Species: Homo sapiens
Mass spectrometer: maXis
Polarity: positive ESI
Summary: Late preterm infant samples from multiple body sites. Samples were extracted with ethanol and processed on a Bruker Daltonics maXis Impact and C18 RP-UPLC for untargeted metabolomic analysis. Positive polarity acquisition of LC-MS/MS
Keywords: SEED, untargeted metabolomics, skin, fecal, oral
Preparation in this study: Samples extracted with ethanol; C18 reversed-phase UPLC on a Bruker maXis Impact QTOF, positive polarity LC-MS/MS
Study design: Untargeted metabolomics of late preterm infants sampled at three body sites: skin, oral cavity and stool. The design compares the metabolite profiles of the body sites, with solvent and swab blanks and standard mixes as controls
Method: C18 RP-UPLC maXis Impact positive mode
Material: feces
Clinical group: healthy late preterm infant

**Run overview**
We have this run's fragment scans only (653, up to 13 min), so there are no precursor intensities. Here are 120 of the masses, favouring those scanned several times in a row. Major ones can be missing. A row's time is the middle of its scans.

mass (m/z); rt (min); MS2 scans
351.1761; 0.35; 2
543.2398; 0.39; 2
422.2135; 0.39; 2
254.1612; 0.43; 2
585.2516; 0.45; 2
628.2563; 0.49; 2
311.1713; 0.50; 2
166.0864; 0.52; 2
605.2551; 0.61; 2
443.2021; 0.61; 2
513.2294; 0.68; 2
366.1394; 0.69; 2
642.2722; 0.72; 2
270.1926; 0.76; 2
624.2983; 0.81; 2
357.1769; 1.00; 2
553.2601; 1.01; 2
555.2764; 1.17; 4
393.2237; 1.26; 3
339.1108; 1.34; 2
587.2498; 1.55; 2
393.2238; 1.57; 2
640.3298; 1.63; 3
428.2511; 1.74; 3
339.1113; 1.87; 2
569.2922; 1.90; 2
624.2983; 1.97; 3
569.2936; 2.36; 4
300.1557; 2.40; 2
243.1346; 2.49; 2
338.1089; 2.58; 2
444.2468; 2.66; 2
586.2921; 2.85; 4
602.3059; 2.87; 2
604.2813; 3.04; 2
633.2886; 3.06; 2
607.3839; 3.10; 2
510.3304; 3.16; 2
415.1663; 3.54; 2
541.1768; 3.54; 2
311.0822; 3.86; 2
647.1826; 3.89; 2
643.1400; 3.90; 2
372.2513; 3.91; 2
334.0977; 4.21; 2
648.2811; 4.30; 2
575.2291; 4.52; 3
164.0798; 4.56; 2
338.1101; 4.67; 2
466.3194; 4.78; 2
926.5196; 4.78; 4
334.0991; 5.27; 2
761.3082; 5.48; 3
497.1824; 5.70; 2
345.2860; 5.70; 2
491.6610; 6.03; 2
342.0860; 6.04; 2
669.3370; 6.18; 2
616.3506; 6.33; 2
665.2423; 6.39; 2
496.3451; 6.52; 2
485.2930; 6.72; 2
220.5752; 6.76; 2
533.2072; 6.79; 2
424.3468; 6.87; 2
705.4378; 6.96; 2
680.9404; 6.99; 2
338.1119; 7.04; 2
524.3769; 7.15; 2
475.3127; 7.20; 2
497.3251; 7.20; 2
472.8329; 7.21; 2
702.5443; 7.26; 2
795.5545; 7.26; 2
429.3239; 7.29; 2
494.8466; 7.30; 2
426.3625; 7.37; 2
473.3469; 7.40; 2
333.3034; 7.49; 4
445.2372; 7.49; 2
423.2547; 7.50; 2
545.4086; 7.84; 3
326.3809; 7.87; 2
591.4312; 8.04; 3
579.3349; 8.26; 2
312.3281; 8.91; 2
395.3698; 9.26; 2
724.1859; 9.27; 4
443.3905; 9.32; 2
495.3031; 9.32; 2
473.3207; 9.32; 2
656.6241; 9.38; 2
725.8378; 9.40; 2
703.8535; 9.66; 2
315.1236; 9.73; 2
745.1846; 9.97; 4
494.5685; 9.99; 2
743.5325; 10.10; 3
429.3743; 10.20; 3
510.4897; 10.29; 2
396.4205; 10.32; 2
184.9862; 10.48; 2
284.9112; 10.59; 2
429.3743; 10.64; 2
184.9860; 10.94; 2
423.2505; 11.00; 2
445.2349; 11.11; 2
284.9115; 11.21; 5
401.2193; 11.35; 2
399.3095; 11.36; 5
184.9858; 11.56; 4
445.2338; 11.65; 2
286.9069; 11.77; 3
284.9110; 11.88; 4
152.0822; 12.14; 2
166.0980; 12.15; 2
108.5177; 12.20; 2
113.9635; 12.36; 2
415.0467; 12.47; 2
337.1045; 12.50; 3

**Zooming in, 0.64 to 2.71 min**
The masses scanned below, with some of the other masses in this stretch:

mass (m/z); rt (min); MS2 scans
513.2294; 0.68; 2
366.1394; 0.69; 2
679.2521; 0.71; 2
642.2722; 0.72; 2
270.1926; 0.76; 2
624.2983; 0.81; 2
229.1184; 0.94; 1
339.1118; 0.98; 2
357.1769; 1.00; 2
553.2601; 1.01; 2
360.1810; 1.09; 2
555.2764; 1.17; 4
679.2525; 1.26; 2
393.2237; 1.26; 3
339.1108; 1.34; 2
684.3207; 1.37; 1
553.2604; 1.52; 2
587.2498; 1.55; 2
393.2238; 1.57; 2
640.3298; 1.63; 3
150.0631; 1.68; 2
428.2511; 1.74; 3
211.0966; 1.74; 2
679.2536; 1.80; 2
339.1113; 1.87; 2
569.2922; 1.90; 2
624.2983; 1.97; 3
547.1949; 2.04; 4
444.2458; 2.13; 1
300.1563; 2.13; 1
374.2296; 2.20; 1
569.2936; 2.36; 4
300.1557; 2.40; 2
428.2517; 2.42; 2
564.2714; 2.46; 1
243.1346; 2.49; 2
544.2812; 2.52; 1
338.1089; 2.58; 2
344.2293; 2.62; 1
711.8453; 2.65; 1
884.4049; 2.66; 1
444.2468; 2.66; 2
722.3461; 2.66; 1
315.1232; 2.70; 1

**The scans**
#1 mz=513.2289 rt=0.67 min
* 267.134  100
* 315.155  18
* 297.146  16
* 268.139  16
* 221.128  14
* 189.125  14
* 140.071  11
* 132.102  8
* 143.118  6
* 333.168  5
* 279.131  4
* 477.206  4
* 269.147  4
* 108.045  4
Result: Likely formula C20H36N2O13 ([M+H]+, ion C20H37N2O13+). Confidence 0.76.
Peak formulas, by exact mass: 132.102: C6H14NO2+ | 140.071: C7H10NO2+ | 143.118: C7H15N2O+ | 189.125: C8H17N2O3+ | 221.128: C12H17N2O2+ | 267.134: C13H19N2O4+ | 315.155: C14H23N2O6+ | 333.168: C14H25N2O7+

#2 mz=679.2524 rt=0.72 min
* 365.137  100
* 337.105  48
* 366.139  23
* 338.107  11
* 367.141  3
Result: Formula candidates: C40H39O10+ 0.16.

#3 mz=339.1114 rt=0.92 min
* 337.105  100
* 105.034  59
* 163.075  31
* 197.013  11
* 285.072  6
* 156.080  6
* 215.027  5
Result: Likely Diethylene glycol dibenzoate, O=C(OCCOCCOC(=O)c1ccccc1)c1ccccc1 (C18H18O5, [M+Na]+). The selected precursor is its M+2 isotope peak. Confidence 0.76.

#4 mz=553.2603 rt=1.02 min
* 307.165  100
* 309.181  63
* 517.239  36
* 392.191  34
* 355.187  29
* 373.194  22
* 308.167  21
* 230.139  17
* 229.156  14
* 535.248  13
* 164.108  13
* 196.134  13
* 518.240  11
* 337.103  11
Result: Ion formula probably C23H41N2O13+. Confidence 0.52.
Peak formulas, by exact mass: 164.108: C10H14NO+ | 196.134: C11H18NO2+ | 229.156: C11H21N2O3+ | 230.139: C11H20NO4+ | 309.181: C16H25N2O4+ | 392.191: C17H30NO9+ | 517.239: C23H37N2O11+ | 535.248: C23H39N2O12+

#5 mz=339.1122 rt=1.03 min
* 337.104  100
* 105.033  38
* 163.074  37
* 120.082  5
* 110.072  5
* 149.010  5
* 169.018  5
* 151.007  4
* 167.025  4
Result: Tentatively Diethylene glycol dibenzoate, O=C(OCCOCCOC(=O)c1ccccc1)c1ccccc1 (C18H18O5, [M+Na]+). The selected precursor is its M+2 isotope peak. Confidence 0.69.

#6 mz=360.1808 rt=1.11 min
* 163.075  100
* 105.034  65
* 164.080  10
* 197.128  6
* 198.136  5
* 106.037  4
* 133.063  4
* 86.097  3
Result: Tentatively Di(propylene glycol) dibenzoate, CC(COCC(C)OC(=O)c1ccccc1)OC(=O)c1ccccc1 (C20H22O5, [M+NH4]+). Confidence 0.63. Likely class: Benzene and substituted derivatives.
Structure candidates for C20H22O5 [M+NH4]+, most likely first: 0.63 Di(propylene glycol) dibenzoate, CC(COCC(C)OC(=O)c1ccccc1)OC(=O)c1ccccc1 | 0.14 2-(2-benzoyloxypropoxy)propyl benzoate, CC(COC(=O)c1ccccc1)OCC(C)OC(=O)c1ccccc1 | 0.06 2-(1-benzoyloxypropan-2-yloxy)propyl benzoate, CC(COC(=O)c1ccccc1)OC(C)COC(=O)c1ccccc1 | 0.04 3-(3-benzoyloxypropoxy)propyl benzoate, O=C(OCCCOCCCOC(=O)c1ccccc1)c1ccccc1 | 0.13 not listed
Peak formulas, by exact mass: 105.034: C7H5O+ | 163.075: C10H11O2+

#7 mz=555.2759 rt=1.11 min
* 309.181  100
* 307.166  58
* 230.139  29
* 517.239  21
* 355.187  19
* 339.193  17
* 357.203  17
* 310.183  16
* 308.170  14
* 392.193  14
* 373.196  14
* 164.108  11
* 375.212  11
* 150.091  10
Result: Precursor loses C6H12O6 to 375.212.

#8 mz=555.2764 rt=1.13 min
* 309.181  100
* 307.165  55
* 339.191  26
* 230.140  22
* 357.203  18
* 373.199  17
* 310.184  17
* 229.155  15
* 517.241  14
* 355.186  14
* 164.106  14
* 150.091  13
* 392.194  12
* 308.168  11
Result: Formula candidates: C23H43N2O13+ 0.19.

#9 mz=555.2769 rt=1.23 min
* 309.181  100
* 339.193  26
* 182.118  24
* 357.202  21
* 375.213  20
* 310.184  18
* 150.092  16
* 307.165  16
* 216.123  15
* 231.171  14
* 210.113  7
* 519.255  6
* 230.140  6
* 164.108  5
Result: Formula candidates: C23H43N2O13+ 0.20. Precursor loses C6H12O6 to 375.213, C12H20O10 to 231.171.

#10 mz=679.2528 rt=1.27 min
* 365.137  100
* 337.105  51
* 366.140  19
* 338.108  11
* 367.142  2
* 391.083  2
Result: Formula candidates: C40H39O10+ 0.14.

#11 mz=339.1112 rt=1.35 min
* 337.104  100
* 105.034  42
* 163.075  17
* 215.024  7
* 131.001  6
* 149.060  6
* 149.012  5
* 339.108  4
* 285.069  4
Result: Tentatively Diethylene glycol dibenzoate, O=C(OCCOCCOC(=O)c1ccccc1)c1ccccc1 (C18H18O5, [M+Na]+). The selected precursor is its M+2 isotope peak. Confidence 0.66.

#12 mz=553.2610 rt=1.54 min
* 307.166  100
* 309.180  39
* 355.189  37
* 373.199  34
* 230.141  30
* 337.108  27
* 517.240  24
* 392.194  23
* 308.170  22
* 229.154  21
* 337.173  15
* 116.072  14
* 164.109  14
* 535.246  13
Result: Ion formula probably C23H41N2O13+. Confidence 0.52.
Peak formulas, by exact mass: 116.072: C5H10NO2+ | 164.109: C10H14NO+ | 229.154: C11H21N2O3+ | 230.141: C11H20NO4+ | 309.180: C16H25N2O4+ | 337.108: C8H21N2O12+ | 373.199: C17H29N2O7+ | 392.194: C17H30NO9+ | 517.240: C23H37N2O11+ | 535.246: C23H39N2O12+

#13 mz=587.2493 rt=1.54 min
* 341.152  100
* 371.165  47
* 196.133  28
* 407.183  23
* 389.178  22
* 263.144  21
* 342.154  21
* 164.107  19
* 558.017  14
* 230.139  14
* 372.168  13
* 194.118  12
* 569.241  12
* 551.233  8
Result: Formula candidates: C29H39N4O7S+ 0.15; C26H40ClN4O9+ 0.13. Precursor loses H2O to 569.241, C6H12O6 to 407.183, C12H20O10 to 263.144.

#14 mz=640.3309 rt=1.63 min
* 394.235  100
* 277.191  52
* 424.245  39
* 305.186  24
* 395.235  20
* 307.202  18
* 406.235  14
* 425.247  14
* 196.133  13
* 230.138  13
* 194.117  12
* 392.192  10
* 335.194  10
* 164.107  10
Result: Formula candidates: C32H50NO12+ 0.38; C32H51NO10P+ 0.32.

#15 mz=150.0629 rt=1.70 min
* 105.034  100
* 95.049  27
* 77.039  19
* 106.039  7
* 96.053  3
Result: Composition C9H9O2+; not identified further. The selected precursor is its M+1 isotope peak. Confidence 0.97.

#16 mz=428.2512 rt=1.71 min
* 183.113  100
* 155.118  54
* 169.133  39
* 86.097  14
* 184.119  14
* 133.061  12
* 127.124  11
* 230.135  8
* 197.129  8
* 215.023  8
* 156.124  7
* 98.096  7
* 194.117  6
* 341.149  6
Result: Likely formula C19H33N5O6 ([M+H]+, ion C19H34N5O6+). Confidence 0.89. Likely class: Carboxylic acids and derivatives.
Peak formulas, by exact mass: 86.097: C5H12N+ | 98.096: C6H12N+ | 127.124: C7H15N2+ | 133.061: C4H9N2O3+ | 155.118: C8H15N2O+ | 169.133: C9H17N2O+ | 183.113: C9H15N2O2+ | 197.129: C10H17N2O2+ | 341.149: C14H21N4O6+

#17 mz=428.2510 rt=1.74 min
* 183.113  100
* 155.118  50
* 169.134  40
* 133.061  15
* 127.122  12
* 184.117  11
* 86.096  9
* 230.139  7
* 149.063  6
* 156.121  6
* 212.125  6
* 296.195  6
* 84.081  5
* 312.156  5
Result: Likely formula C19H33N5O6 ([M+H]+, ion C19H34N5O6+). Confidence 0.90. Likely class: Carboxylic acids and derivatives.
Peak formulas, by exact mass: 84.081: C5H10N+ | 86.096: C5H12N+ | 127.122: C7H15N2+ | 133.061: C4H9N2O3+ | 155.118: C8H15N2O+ | 169.134: C9H17N2O+ | 183.113: C9H15N2O2+ | 212.125: C6H18N3O5+ | 312.156: C14H22N3O5+

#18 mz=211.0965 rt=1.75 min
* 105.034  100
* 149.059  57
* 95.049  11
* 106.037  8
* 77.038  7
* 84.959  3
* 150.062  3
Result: Likely 2-(2-Hydroxyethoxy)ethyl benzoate, O=C(OCCOCCO)c1ccccc1 (C11H14O4, [M+H]+). Confidence 0.75. Likely class: Benzene and substituted derivatives.
Structure candidates for C11H14O4 [M+H]+, most likely first: 0.75 2-(2-Hydroxyethoxy)ethyl benzoate, O=C(OCCOCCO)c1ccccc1 | 0.25 not listed
Peak formulas, by exact mass: 77.038: C6H5+ phenyl | 95.049: C6H7O+ | 105.034: C7H5O+ benzoyl | 149.059: C9H9O2+

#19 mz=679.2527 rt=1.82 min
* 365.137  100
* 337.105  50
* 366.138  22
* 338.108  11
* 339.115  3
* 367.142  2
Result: Formula candidates: C40H39O10+ 0.12.

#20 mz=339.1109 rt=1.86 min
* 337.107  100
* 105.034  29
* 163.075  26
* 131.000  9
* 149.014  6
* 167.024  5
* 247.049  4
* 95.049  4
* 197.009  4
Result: Tentatively Diethylene glycol dibenzoate, O=C(OCCOCCOC(=O)c1ccccc1)c1ccccc1 (C18H18O5, [M+Na]+). The selected precursor is its M+2 isotope peak. Confidence 0.69.

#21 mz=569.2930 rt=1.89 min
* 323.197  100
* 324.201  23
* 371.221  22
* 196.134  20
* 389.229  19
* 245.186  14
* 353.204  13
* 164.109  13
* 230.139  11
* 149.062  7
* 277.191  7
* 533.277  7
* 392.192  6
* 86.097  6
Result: Precursor loses C6H12O6 to 389.229, C12H20O10 to 245.186. Small ions: 86.097 C5H12N+.

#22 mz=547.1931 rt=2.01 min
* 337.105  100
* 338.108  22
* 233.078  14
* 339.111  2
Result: Formula candidates: C26H31N2O11+ 0.10.

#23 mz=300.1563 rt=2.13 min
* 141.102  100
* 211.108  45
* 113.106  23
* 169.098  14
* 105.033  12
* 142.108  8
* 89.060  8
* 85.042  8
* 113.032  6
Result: Likely formula C13H21N3O5 ([M+H]+, ion C13H22N3O5+). Confidence 0.72. Likely class: Carboxylic acids and derivatives.
Peak formulas, by exact mass: 89.060: C4H9O2+ | 105.033: C7H5O+ | 113.106: C6H13N2+ | 141.102: C7H13N2O+ | 169.098: C8H13N2O2+ | 211.108: C10H15N2O3+

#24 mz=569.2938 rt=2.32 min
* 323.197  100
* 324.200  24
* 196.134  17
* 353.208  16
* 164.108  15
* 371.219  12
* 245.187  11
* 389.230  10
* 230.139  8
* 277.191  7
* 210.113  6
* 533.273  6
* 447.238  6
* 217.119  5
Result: Formula candidates: C24H45N2O13+ 0.14. Precursor loses C6H12O6 to 389.230, C12H20O10 to 245.187.

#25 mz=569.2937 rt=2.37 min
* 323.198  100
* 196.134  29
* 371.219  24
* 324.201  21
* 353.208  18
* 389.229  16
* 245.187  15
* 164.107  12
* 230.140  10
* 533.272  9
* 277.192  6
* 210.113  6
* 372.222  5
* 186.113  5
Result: Formula candidates: C24H45N2O13+ 0.16. Precursor loses C6H12O6 to 389.229, C12H20O10 to 245.187.

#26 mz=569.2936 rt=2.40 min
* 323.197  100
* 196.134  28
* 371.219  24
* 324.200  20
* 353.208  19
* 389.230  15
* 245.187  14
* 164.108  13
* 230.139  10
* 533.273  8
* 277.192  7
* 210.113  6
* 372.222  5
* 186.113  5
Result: Formula candidates: C24H45N2O13+ 0.14. Precursor loses C6H12O6 to 389.230, C12H20O10 to 245.187.

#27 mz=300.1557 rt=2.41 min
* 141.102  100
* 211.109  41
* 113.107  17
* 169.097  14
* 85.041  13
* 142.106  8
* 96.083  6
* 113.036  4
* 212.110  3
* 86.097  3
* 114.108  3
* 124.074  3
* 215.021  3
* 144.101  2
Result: Likely formula C13H21N3O5 ([M+H]+, ion C13H22N3O5+). Confidence 0.73. Likely class: Carboxylic acids and derivatives.
Peak formulas, by exact mass: 85.041: C3H5N2O+ | 96.083: C6H10N+ | 113.107: C6H13N2+ | 141.102: C7H13N2O+ | 169.097: C8H13N2O2+ | 211.109: C10H15N2O3+

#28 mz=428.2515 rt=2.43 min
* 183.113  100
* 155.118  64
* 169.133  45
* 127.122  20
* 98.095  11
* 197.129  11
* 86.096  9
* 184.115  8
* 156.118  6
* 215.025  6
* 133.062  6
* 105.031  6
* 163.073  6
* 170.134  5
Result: Likely formula C19H33N5O6 ([M+H]+, ion C19H34N5O6+). Confidence 0.90. Likely class: Carboxylic acids and derivatives.
Peak formulas, by exact mass: 86.096: C5H12N+ | 98.095: C6H12N+ | 105.031: C2H5N2O3+ | 127.122: C7H15N2+ | 133.062: C4H9N2O3+ | 155.118: C8H15N2O+ | 163.073: C5H11N2O4+ | 169.133: C9H17N2O+ | 183.113: C9H15N2O2+ | 197.129: C10H17N2O2+

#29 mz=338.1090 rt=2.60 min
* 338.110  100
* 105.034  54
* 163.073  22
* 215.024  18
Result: Tentatively Diethylene glycol dibenzoate, O=C(OCCOCCOC(=O)c1ccccc1)c1ccccc1 (C18H18O5, [M+Na]+). The selected precursor is its M+1 isotope peak. Confidence 0.59.

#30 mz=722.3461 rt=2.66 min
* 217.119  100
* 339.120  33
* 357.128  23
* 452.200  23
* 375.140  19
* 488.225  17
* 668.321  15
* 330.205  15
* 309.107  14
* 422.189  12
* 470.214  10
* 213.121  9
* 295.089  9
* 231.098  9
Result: Formula candidates: C42H48N3O8+ 0.10. Precursor loses 3 H2O to 668.321.

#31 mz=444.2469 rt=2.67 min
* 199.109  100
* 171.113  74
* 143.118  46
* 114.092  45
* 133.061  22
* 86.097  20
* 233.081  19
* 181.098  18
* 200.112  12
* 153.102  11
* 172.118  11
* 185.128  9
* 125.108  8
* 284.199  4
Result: Likely formula C19H33N5O7 ([M+H]+, ion C19H34N5O7+). Confidence 0.82.
Peak formulas, by exact mass: 86.097: C5H12N+ | 114.092: C6H12NO+ | 125.108: C7H13N2+ | 133.061: C4H9N2O3+ | 143.118: C7H15N2O+ | 153.102: C8H13N2O+ | 171.113: C8H15N2O2+ | 181.098: C9H13N2O2+ | 185.128: C9H17N2O2+ | 199.109: C9H15N2O3+ | 284.199: C14H26N3O3+

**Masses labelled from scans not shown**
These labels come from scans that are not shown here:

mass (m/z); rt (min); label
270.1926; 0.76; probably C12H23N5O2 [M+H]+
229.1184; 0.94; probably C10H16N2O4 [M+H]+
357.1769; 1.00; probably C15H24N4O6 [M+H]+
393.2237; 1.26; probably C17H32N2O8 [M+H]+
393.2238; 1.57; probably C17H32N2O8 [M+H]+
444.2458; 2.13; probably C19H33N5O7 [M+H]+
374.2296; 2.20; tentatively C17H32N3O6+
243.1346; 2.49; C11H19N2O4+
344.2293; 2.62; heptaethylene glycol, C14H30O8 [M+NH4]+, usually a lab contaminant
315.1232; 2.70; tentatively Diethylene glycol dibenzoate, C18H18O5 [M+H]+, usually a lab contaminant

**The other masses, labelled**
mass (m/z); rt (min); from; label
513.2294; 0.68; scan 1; probably C20H36N2O13 [M+H]+
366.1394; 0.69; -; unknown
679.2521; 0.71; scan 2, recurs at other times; unknown (perhaps background, or a peak's tail)
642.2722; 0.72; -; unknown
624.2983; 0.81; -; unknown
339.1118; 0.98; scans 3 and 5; perhaps an isotope peak of C18H18NaO5+
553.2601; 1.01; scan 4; tentatively C23H41N2O13+
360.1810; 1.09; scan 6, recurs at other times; tentatively Di(propylene glycol) dibenzoate, C20H22O5 [M+NH4]+, usually a lab contaminant (perhaps background, or a peak's tail)
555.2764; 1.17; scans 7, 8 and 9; unknown
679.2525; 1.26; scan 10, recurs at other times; unknown (perhaps background, or a peak's tail)
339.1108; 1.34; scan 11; perhaps an isotope peak of C18H18NaO5+
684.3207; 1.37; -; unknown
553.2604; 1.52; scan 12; tentatively C23H41N2O13+
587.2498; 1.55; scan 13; unknown
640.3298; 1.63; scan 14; unknown
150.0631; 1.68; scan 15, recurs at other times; perhaps an isotope peak of C9H9O2+ (perhaps background, or a peak's tail)
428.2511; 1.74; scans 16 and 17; probably C19H33N5O6 [M+H]+
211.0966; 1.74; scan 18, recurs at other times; likely 2-(2-Hydroxyethoxy)ethyl benzoate, C11H14O4 [M+H]+, usually a lab contaminant (perhaps background, or a peak's tail)
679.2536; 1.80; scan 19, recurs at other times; unknown (perhaps background, or a peak's tail)
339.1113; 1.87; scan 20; perhaps an isotope peak of C18H18NaO5+
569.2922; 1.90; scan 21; unknown
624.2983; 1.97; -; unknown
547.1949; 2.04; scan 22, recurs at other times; unknown (perhaps background, or a peak's tail)
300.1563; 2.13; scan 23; probably C13H21N3O5 [M+H]+
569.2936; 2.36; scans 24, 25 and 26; unknown
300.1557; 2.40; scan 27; probably C13H21N3O5 [M+H]+
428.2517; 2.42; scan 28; probably C19H33N5O6 [M+H]+
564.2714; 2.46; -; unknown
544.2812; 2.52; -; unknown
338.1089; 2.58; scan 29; perhaps an isotope peak of C18H18NaO5+
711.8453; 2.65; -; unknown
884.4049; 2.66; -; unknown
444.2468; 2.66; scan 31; probably C19H33N5O7 [M+H]+
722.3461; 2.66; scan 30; unknown